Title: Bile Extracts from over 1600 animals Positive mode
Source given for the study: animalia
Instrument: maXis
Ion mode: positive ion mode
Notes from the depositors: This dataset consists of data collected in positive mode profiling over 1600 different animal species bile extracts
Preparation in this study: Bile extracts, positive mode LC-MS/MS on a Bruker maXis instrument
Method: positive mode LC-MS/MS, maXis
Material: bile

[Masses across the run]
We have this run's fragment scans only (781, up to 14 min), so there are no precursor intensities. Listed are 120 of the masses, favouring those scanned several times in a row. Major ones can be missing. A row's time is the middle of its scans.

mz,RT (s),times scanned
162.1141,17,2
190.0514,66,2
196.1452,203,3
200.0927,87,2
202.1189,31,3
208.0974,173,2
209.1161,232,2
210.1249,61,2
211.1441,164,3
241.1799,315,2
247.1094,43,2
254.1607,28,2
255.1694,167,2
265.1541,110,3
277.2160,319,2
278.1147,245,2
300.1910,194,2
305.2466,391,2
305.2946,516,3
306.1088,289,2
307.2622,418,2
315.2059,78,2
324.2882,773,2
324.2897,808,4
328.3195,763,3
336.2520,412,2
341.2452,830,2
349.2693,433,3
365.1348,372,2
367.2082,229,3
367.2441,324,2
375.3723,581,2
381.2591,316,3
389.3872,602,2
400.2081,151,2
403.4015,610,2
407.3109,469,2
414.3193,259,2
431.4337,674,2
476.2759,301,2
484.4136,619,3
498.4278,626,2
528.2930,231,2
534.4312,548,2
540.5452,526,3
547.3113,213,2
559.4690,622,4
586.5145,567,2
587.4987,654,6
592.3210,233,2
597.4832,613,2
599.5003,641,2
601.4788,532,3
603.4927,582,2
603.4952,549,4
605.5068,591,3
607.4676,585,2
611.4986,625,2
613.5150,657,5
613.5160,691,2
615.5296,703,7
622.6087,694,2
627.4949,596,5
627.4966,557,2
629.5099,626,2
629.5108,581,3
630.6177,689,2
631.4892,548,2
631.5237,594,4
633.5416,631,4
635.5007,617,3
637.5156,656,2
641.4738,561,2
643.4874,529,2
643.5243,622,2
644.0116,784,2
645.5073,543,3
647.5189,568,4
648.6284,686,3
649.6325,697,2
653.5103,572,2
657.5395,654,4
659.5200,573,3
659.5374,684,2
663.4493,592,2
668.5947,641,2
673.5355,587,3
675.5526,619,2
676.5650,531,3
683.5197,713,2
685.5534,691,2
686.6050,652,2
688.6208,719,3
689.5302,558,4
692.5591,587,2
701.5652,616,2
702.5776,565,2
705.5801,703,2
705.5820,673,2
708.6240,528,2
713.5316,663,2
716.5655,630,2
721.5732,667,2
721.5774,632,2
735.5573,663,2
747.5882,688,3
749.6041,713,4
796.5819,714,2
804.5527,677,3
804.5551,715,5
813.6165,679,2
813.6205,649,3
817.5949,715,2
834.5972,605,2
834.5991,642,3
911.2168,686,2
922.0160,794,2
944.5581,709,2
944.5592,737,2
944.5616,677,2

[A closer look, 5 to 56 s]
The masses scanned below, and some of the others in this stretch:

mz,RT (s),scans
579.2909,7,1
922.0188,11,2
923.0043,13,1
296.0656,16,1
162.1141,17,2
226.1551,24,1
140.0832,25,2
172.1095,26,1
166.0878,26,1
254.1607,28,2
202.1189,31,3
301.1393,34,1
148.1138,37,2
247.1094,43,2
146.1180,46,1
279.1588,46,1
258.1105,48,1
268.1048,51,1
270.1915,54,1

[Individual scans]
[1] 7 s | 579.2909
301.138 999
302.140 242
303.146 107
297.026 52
Composition C32H44NaO8+; not identified further. (p = 0.91).
Fragment ions:
- 301.138 C16H22NaO4+

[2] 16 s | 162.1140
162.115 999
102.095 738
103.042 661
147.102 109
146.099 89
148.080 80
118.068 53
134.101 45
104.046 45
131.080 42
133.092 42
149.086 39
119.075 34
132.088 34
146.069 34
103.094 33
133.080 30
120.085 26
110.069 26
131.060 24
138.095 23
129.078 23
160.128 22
Precursor loses C3H9N to 103.042.

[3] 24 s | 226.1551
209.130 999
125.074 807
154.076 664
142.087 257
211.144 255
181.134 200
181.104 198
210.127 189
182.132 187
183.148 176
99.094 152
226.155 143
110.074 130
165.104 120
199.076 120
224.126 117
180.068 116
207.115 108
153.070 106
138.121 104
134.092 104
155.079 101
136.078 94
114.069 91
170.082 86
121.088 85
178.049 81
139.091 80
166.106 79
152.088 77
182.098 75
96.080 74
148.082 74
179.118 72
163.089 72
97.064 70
Composition C11H20N3O2+; not identified further. A better scan would help confirm this. Much of the strong signal is not assigned to this ion.

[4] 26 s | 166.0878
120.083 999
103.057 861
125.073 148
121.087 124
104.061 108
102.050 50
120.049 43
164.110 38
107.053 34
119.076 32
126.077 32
Precursor loses CH2O2 to 120.083. Ranked ion formulas (unconfirmed): C6H16NO2S+ 0.43.

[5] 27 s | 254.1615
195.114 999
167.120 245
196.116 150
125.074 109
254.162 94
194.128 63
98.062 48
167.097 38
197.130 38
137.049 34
Tentatively Verpacamide A, NC(N)=NCCCC1NC(=O)C2CCCN2C1=O or a related isomer (C11H19N5O2, [M+H]+). A better scan would help confirm this. (p = 0.57).
Fragment ions:
- 254.162 precursor
- 195.114 C10H15N2O2+ loss of CH5N3
- 194.128 C10H16N3O+ loss of CH4N2O

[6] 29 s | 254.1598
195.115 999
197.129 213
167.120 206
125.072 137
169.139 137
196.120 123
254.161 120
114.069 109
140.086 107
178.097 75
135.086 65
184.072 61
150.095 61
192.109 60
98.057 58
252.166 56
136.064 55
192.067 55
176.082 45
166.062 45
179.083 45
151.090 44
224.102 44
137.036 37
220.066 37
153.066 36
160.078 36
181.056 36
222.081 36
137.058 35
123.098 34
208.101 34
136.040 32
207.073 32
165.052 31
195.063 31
Ion formula probably C11H20N5O2+. A better scan would help confirm this. Much of the strong signal is not assigned to this ion.

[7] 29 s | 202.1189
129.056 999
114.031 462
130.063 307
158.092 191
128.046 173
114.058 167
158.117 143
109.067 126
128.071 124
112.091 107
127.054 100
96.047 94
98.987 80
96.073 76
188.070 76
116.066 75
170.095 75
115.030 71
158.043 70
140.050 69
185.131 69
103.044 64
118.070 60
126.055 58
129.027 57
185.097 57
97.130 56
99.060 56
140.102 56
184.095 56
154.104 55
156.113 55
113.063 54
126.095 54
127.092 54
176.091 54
Ranked ion formulas (unconfirmed): C8H16N3O3+ 0.52. If right, neutral C8H15N3O3, [M+H]+. If C8H16N3O3+: assigned product ions: 158.092 C6H12N3O2+, 156.113 C7H14N3O+, 129.056 C6H9O3+, 128.071 C6H10NO2+, 128.046 C4H6N3O2+, 126.055 C6H8NO2+, 114.031 C3H4N3O2+.

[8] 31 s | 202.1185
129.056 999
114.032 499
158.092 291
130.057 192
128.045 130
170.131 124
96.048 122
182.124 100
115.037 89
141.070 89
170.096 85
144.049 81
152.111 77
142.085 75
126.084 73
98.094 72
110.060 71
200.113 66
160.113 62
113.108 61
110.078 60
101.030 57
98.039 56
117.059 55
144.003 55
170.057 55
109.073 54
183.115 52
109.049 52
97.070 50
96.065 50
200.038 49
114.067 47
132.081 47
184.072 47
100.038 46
By mass alone: 113.108 C6H13N2+. Ranked ion formulas (unconfirmed): C8H16N3O3+ 0.17.

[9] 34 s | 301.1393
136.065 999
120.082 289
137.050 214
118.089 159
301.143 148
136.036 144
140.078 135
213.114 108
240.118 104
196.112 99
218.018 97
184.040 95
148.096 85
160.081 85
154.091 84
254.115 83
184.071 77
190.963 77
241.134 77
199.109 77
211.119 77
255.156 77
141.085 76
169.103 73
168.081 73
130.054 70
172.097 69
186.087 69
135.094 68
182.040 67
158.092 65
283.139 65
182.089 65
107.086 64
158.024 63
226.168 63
By mass alone: 148.096 C6H14NO3+, 120.082 C8H10N+, 107.086 C8H11+. Commonly read as 120.082 (phenylalanine immonium), though other structures fit.

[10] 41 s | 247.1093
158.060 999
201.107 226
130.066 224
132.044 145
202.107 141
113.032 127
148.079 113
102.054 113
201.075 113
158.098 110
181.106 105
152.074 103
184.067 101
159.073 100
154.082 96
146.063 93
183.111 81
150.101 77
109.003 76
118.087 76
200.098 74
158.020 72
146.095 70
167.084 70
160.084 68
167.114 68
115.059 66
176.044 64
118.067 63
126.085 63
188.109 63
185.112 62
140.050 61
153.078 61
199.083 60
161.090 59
C13H15N2O3+; most likely C13H14N2O3 as [M+H]+. No structure assigned. A better scan would help confirm this. (p = 0.79).
Fragment ions:
- 158.060 C10H8NO+ loss of C3H7NO2
- 146.095 C10H12N+ loss of C3H3NO3
- 140.050 C10H6N+ loss of C3H9NO3
- 132.044 C8H6NO+ loss of C5H9NO2
- 130.066 C9H8N+ loss of C4H7NO3
- 109.003 C4HN2O2+ loss of C9H14O
- 102.054 C4H8NO2+ loss of C9H7NO

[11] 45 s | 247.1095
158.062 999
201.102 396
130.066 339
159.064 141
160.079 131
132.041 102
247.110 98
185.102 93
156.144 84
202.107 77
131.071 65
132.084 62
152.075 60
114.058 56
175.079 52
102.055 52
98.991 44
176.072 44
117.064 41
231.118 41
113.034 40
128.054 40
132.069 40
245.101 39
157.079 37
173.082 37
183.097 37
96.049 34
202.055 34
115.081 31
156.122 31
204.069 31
Composition C13H15N2O3+; not identified further. A better scan would help confirm this. Much of the strong signal is not assigned to this ion.

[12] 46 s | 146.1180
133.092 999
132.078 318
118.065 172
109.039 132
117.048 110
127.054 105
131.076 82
Ion formula probably C7H16NO2+. Much of the strong signal is not assigned to this ion.

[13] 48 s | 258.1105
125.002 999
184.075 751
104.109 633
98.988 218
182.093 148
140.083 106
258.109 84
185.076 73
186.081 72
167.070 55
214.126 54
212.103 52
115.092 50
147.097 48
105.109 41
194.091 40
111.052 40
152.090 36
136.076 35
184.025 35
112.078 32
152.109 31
Composition C8H21NO6P+; not identified further. A better scan would help confirm this. (p = 0.94).
Fragment ions:
- 258.109 precursor
- 212.103 C7H19NO4P+ loss of CH2O2
- 182.093 C6H17NO3P+ loss of C2H4O3

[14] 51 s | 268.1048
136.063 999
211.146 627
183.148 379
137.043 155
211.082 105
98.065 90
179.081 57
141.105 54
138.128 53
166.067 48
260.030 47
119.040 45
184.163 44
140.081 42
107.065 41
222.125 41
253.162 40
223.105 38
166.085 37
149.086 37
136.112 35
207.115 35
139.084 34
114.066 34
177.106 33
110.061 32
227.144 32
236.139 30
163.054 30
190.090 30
Tentatively Adenosine, Nc1ncnc2c1ncn2C1OC(CO)C(O)C1O or a related isomer (C10H13N5O4, [M+H]+). (p = 0.56). Likely class: Purine nucleosides.
Fragment ions:
- 211.082 C8H11N4O3+ loss of C2H3NO
- 179.081 C9H11N2O2+ loss of CH3N3O2
- 140.081 C6H10N3O+ loss of C4H4N2O3
Possible structures for C10H13N5O4 [M+H]+ (probability):
- Adenosine, Nc1ncnc2c1ncn2C1OC(CO)C(O)C1O: 0.11
- 2-(6-aminopurin-9-yl)-5-methoxyoxolane-3,4-diol, COC1OC(n2cnc3c(N)ncnc32)C(O)C1O: 0.03
- none of these: 0.86

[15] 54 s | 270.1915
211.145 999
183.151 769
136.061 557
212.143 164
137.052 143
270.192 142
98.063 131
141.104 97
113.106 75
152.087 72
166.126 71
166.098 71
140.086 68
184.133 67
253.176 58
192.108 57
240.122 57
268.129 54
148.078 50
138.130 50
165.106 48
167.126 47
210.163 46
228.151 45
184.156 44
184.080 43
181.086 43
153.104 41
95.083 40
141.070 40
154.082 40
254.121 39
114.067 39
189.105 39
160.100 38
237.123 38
Ion formula probably C12H24N5O2+. (p = 0.60).
Fragment ions:
- 270.192 precursor
- 211.145 C11H19N2O2+ loss of CH5N3
- 184.133 C10H18NO2+ loss of C2H6N4
- 166.098 C8H12N3O+ loss of C4H12N2O
- 136.061 C5H6N5+
- 113.106 C6H13N2+ loss of C6H11N3O2
Possible structures for C12H23N5O2 [M+H]+ (probability):
- cyclo(L-Leu-Arg), CC(C)CC1NC(=O)C(CCCNC(=N)N)NC1=O: 0.39
- CCC(C)C1NC(=O)C(CCCNC(=N)N)NC1=O (in silico): 0.03
- none of these: 0.58

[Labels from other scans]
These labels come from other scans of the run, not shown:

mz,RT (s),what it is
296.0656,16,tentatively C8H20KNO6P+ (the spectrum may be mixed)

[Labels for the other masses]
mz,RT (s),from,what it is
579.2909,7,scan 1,C32H44NaO8+
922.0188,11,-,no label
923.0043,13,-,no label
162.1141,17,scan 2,no label
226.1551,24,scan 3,probably C11H20N3O2+ (the spectrum may be mixed)
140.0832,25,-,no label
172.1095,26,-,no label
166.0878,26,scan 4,no label
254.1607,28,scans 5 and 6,"tentatively Verpacamide A or an isomer, C11H19N5O2 [M+H]+"
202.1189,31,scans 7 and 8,no label
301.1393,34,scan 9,no label
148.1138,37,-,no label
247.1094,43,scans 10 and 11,probably C13H14N2O3 [M+H]+
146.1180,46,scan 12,tentatively C7H16NO2+ (the spectrum may be mixed)
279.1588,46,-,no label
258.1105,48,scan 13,probably C8H21NO6P+
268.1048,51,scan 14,"tentatively Adenosine or an isomer, C10H13N5O4 [M+H]+"
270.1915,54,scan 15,tentatively C12H24N5O2+